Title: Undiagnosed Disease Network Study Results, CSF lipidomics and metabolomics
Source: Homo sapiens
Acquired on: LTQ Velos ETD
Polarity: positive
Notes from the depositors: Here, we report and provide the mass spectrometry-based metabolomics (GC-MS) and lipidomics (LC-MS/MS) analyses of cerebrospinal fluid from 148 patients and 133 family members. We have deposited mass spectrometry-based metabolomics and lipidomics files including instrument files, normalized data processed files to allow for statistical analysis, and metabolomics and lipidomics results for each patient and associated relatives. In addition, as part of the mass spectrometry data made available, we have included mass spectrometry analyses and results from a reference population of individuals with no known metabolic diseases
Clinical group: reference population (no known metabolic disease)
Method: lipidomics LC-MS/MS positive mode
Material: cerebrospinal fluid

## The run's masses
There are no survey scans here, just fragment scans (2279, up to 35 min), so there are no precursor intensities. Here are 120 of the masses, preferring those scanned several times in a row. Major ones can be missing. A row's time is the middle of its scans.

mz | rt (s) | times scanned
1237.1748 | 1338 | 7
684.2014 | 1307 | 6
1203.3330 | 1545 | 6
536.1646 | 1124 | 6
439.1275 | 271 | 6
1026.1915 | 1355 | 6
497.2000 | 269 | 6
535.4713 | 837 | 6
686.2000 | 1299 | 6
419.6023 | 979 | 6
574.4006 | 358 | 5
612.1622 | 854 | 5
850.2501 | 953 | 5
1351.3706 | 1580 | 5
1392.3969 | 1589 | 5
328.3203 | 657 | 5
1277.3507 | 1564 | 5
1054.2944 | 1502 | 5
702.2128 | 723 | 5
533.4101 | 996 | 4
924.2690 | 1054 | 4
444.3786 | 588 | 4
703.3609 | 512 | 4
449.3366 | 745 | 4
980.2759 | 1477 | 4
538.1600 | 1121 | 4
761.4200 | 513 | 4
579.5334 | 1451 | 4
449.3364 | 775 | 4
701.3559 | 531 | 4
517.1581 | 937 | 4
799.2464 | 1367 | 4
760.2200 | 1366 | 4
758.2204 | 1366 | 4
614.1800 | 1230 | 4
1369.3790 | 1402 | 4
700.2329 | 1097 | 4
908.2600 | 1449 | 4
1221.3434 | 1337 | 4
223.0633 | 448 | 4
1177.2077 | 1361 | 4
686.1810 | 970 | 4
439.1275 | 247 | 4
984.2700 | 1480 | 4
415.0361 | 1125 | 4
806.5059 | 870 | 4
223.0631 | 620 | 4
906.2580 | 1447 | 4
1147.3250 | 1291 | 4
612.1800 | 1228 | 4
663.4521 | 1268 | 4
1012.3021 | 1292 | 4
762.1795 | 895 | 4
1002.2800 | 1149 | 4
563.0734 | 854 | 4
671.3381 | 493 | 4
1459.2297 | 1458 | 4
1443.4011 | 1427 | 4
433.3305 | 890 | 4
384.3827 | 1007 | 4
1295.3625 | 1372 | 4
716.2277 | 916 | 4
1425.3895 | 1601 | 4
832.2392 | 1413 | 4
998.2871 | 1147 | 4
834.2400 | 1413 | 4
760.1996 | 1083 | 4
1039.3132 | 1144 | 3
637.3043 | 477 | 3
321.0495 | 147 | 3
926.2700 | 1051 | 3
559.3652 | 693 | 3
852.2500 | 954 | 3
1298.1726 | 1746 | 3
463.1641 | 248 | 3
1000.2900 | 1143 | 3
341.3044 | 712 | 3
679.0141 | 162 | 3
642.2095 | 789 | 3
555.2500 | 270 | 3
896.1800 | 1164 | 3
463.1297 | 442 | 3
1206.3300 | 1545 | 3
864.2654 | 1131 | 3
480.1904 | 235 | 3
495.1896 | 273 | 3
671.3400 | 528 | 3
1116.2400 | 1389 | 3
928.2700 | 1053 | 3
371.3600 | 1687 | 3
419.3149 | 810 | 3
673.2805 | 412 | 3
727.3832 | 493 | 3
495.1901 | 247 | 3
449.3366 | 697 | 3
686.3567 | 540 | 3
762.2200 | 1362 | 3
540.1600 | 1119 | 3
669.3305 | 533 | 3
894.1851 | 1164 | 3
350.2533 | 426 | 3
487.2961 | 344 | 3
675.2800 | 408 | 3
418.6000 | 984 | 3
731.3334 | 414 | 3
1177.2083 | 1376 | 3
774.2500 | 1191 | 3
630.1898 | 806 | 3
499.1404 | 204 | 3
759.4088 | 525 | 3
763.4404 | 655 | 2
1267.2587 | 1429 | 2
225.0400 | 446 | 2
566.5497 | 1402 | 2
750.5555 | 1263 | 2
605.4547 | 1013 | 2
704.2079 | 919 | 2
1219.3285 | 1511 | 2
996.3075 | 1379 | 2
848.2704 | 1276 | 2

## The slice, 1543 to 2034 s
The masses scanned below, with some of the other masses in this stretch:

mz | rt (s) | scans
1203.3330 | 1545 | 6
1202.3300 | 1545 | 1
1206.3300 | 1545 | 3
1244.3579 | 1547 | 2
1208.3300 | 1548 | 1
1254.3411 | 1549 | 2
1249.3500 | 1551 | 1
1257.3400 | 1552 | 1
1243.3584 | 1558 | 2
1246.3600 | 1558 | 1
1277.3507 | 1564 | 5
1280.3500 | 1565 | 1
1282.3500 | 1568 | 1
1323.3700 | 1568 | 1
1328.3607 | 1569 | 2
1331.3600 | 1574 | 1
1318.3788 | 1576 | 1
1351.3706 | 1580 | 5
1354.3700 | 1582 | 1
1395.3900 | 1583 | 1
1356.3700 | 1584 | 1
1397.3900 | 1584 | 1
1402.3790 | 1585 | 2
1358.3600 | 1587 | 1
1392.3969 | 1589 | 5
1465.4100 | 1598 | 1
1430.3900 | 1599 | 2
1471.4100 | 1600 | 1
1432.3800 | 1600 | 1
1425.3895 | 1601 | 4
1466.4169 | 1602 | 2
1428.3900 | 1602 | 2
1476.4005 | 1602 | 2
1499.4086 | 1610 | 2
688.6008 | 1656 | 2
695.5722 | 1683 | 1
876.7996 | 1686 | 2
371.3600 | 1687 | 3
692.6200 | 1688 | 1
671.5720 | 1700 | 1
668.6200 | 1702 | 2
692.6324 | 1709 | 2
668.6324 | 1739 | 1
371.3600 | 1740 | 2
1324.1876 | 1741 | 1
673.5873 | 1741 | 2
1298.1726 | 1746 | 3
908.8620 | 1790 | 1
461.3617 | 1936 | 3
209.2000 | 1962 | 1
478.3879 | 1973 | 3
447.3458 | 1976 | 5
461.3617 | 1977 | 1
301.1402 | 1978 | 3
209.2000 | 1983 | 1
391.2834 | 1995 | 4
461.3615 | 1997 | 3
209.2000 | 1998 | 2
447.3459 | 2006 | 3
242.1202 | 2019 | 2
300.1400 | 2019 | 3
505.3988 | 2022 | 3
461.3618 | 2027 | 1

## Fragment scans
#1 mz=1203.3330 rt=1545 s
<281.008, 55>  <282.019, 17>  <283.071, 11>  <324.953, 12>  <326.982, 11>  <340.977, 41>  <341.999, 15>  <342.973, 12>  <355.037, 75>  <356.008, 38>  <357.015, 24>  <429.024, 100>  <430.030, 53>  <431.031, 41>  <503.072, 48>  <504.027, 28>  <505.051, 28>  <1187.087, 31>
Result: Reads as siloxane background ion. This scan alone may not settle the call. Confidence 0.93.

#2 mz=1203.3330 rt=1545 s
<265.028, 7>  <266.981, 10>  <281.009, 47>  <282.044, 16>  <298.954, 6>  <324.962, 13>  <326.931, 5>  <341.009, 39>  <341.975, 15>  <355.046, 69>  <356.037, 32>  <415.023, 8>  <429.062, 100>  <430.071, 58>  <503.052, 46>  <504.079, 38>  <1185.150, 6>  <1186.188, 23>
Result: Reads as siloxane background ion. This scan alone may not settle the call. Confidence 0.93.

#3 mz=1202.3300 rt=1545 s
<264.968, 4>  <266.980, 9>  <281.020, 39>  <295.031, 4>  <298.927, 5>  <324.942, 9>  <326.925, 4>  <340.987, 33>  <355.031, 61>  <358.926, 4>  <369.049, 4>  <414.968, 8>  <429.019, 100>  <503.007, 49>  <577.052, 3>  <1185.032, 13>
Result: Reads as siloxane background ion. This scan alone may not settle the call. Confidence 0.93.

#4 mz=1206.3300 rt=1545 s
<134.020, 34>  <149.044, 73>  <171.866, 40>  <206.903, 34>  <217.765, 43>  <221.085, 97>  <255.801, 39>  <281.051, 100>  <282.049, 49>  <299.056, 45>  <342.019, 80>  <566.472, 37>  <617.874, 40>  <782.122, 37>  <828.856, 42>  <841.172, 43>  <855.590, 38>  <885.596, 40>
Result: Reads as siloxane background ion. This scan alone may not settle the call. Confidence 0.93.

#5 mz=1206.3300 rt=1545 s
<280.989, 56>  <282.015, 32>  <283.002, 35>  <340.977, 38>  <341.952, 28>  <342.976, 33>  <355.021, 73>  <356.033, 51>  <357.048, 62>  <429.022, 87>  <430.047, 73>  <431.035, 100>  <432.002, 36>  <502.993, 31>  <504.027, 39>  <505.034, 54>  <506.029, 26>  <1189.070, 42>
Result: Reads as siloxane background ion. This scan alone may not settle the call. Confidence 0.93.

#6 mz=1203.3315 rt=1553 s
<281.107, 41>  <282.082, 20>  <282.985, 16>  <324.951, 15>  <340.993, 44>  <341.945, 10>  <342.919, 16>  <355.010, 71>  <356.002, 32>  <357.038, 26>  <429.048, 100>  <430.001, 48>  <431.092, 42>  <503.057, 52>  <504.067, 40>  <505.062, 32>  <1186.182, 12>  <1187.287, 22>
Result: Reads as siloxane background ion. This scan alone may not settle the call. Confidence 0.93.

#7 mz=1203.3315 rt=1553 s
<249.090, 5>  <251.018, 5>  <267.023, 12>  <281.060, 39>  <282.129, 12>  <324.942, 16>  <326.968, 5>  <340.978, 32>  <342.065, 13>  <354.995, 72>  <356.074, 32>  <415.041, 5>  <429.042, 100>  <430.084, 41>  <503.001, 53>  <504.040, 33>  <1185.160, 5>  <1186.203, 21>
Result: Reads as siloxane background ion. This scan alone may not settle the call. Confidence 0.93.

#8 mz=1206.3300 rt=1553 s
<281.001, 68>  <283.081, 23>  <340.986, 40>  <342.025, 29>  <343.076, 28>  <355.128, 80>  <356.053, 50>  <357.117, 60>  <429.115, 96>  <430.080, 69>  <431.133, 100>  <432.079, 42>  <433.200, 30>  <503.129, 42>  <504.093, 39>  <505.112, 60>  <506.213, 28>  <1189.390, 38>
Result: Reads as siloxane background ion. This scan alone may not settle the call. Confidence 0.93.

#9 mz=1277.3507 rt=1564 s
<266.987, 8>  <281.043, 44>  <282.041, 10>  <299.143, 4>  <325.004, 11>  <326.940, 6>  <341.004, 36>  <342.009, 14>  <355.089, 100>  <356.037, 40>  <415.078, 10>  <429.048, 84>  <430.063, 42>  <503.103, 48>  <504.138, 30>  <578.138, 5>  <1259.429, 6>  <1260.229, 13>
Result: Reads as siloxane background ion. This scan alone may not settle the call. Confidence 0.93.

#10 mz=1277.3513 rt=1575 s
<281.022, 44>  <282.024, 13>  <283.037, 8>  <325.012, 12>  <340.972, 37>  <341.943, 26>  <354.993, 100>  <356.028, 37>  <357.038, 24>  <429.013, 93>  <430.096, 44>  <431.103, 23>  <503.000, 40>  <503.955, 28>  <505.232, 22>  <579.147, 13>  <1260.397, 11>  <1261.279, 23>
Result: Reads as siloxane background ion. This scan alone may not settle the call. Confidence 0.93.

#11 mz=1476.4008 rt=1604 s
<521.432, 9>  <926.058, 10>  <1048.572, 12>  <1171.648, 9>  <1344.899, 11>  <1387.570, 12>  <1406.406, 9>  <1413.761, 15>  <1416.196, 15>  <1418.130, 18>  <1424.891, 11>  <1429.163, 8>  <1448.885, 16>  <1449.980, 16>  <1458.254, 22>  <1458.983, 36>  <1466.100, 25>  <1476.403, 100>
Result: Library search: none. No confident formula.

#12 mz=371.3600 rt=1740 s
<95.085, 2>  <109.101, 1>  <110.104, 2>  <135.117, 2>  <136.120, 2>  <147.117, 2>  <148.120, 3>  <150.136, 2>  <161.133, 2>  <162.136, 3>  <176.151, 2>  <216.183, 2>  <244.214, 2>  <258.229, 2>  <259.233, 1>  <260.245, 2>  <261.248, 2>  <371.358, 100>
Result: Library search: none. No confident formula.

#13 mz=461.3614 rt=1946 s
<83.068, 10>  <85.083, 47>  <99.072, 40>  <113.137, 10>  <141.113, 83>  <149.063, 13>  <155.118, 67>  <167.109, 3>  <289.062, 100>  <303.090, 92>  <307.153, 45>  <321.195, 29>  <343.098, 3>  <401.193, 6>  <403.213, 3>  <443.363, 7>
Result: Tentative composition C29H49O4+. Another ion of the same compound would help confirm this. Some main peaks are unassigned, so the spectrum may be mixed.

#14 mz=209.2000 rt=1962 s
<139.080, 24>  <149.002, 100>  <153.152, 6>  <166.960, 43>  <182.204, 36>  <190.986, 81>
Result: Reads as siloxane background ion. This scan alone may not settle the call. Confidence 0.92.

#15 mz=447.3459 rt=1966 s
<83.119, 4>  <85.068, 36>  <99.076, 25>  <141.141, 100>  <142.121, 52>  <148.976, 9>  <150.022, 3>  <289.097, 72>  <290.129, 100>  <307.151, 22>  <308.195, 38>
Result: Tentative composition C28H47O4+. This scan alone may not settle the call. Some main peaks are unassigned, so the spectrum may be mixed.

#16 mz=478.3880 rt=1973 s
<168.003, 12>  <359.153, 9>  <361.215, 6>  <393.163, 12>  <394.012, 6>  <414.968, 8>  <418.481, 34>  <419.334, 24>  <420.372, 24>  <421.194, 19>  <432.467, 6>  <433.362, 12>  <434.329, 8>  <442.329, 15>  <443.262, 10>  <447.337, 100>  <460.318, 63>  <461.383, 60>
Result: Tentative composition C29H52NO4+. This scan alone may not settle the call.

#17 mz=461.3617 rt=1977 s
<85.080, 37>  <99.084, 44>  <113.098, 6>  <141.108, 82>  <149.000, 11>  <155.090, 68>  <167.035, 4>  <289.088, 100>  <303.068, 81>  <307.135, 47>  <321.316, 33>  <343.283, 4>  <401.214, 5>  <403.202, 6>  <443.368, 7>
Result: Tentative composition C29H49O4+. Another ion of the same compound would help confirm this. Some main peaks are unassigned, so the spectrum may be mixed.

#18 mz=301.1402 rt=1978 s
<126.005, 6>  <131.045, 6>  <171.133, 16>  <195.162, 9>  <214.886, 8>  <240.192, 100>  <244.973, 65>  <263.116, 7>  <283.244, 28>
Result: Tentative composition C16H22NaO4+. This scan alone may not settle the call.

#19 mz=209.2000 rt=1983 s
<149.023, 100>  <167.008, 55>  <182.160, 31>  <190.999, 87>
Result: Tentative composition C13H25N2+. This scan alone may not settle the call. Some main peaks are unassigned, so the spectrum may be mixed.

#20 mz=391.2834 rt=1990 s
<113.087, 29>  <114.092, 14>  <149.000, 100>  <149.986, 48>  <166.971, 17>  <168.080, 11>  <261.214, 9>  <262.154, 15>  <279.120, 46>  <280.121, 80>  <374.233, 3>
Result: Tentative composition C24H39O4+. This scan alone may not settle the call. Some main peaks are unassigned, so the spectrum may be mixed.

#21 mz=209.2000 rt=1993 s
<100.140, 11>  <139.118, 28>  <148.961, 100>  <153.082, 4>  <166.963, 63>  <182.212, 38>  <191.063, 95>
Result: Reads as siloxane background ion. This scan alone may not settle the call. Confidence 0.93.

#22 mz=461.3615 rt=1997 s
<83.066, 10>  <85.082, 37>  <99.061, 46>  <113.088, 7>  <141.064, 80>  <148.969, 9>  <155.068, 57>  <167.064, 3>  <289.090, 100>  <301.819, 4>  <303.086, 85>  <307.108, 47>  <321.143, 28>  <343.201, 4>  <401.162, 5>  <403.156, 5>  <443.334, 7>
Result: Tentative composition C29H49O4+. Another ion of the same compound would help confirm this. Some main peaks are unassigned, so the spectrum may be mixed.

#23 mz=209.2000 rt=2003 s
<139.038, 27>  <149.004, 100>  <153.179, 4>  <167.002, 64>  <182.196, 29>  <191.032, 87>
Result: Reads as siloxane background ion. This scan alone may not settle the call. Confidence 0.92.

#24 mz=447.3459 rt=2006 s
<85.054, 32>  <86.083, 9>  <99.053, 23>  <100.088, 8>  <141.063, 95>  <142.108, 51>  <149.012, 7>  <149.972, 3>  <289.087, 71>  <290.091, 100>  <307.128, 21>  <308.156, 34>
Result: Tentative composition C28H47O4+. This scan alone may not settle the call. Some main peaks are unassigned, so the spectrum may be mixed.

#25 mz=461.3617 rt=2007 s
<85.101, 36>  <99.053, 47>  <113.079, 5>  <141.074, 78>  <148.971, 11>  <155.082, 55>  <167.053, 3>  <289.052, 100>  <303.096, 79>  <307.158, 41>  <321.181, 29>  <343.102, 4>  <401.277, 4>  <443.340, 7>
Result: Tentative composition C29H49O4+. Another ion of the same compound would help confirm this. Some main peaks are unassigned, so the spectrum may be mixed.

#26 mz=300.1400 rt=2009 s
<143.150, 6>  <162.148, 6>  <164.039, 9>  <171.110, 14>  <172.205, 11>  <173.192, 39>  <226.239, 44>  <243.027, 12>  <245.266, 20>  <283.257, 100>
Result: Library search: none. No confident formula. Small ions: 162.148 C8H20NO2+.

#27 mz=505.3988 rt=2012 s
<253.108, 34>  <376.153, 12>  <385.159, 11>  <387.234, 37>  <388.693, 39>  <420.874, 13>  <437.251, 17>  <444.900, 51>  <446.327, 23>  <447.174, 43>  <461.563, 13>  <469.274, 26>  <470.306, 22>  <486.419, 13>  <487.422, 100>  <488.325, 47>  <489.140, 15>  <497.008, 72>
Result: Tentative composition C30H53N2O4+. This scan alone may not settle the call. Some main peaks are unassigned, so the spectrum may be mixed.

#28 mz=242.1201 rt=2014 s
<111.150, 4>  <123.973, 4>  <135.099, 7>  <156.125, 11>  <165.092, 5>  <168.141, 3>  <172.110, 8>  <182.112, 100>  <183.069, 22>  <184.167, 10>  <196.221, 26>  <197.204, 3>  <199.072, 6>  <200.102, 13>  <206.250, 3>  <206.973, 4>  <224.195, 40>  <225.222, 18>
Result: Tentative composition C12H20NO2S+. This scan alone may not settle the call.

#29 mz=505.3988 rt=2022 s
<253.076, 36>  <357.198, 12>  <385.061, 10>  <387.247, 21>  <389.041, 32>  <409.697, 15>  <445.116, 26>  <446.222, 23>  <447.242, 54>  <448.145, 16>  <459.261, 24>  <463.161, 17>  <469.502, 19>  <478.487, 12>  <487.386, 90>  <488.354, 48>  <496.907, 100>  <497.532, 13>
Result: Tentative composition C30H53N2O4+. This scan alone may not settle the call. Some main peaks are unassigned, so the spectrum may be mixed.

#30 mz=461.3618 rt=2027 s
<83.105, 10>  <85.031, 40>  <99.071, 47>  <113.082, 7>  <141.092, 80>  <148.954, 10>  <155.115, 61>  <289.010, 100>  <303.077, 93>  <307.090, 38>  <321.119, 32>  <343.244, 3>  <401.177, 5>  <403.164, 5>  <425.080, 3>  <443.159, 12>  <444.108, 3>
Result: Tentative composition C29H49O4+. Another ion of the same compound would help confirm this. Some main peaks are unassigned, so the spectrum may be mixed.

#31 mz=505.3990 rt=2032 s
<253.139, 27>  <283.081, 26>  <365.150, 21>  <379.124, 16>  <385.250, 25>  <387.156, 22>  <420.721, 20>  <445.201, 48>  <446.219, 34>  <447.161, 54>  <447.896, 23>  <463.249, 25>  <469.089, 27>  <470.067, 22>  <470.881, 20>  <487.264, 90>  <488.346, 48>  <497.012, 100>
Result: Tentative composition C30H53N2O4+. This scan alone may not settle the call. Some main peaks are unassigned, so the spectrum may be mixed.

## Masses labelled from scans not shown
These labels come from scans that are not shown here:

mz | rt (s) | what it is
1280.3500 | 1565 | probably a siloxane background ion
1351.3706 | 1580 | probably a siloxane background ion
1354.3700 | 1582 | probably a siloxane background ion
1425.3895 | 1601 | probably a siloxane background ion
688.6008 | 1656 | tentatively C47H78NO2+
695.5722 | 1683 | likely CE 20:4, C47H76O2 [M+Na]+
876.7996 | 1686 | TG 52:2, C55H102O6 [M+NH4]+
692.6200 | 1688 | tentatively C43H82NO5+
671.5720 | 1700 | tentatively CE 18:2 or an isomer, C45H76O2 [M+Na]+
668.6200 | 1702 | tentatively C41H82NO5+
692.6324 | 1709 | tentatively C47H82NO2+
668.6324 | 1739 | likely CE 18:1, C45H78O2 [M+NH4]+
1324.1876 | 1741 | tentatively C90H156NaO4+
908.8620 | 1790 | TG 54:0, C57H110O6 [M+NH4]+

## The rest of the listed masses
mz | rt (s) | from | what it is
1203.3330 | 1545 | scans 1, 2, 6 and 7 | probably a siloxane background ion
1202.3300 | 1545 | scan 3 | probably a siloxane background ion
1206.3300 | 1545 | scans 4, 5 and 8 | probably a siloxane background ion
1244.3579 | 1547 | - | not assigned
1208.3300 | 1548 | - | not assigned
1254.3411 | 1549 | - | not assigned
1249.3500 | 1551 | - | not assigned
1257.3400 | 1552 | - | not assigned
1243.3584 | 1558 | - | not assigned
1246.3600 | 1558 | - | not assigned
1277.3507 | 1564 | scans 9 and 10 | probably a siloxane background ion
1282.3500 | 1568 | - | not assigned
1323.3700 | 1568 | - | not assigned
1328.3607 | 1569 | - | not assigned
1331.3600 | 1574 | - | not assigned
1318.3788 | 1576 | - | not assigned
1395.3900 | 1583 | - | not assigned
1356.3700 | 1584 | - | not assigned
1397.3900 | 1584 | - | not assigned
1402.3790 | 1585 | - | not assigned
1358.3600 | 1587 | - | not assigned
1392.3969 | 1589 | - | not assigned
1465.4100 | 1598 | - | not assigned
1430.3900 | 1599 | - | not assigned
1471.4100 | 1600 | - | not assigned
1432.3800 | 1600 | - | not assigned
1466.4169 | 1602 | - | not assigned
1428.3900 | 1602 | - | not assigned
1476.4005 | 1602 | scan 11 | not assigned
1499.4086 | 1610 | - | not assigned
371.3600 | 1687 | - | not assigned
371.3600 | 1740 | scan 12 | not assigned
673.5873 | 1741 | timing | probably [M+Na]+ of the molecule that gives 668.6324 (likely CE 18:1)
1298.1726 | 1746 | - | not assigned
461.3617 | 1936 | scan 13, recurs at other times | tentatively C29H49O4+ (the spectrum may be mixed) (perhaps background, or a peak's tail)
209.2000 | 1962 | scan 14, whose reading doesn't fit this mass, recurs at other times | not assigned (perhaps background, or a peak's tail)
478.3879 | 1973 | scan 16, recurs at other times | tentatively C29H52NO4+ (perhaps background, or a peak's tail)
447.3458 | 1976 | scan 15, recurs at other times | tentatively C28H47O4+ (the spectrum may be mixed) (perhaps background, or a peak's tail)
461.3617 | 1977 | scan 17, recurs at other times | tentatively C29H49O4+ (the spectrum may be mixed) (perhaps background, or a peak's tail)
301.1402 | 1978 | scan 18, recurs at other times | tentatively C16H22NaO4+ (perhaps background, or a peak's tail)
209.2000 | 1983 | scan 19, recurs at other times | tentatively C13H25N2+ (the spectrum may be mixed) (perhaps background, or a peak's tail)
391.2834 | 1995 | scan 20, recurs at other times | tentatively C24H39O4+ (the spectrum may be mixed) (perhaps background, or a peak's tail)
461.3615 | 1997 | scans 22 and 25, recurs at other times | tentatively C29H49O4+ (the spectrum may be mixed) (perhaps background, or a peak's tail)
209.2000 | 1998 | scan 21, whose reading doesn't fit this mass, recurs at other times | not assigned (perhaps background, or a peak's tail)
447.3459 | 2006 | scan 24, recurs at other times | tentatively C28H47O4+ (the spectrum may be mixed) (perhaps background, or a peak's tail)
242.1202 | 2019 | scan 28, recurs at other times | tentatively C12H20NO2S+ (perhaps background, or a peak's tail)
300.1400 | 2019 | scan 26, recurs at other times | not assigned (perhaps background, or a peak's tail)
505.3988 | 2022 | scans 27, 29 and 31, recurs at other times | tentatively C30H53N2O4+ (the spectrum may be mixed) (perhaps background, or a peak's tail)
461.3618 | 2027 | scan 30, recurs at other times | tentatively C29H49O4+ (the spectrum may be mixed) (perhaps background, or a peak's tail)

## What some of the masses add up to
- At 1739 s, 2 masses probably come from one molecule, likely CE 18:1 (C45H78O2): 668.6324 [M+NH4]+ and 673.5873 [M+Na]+.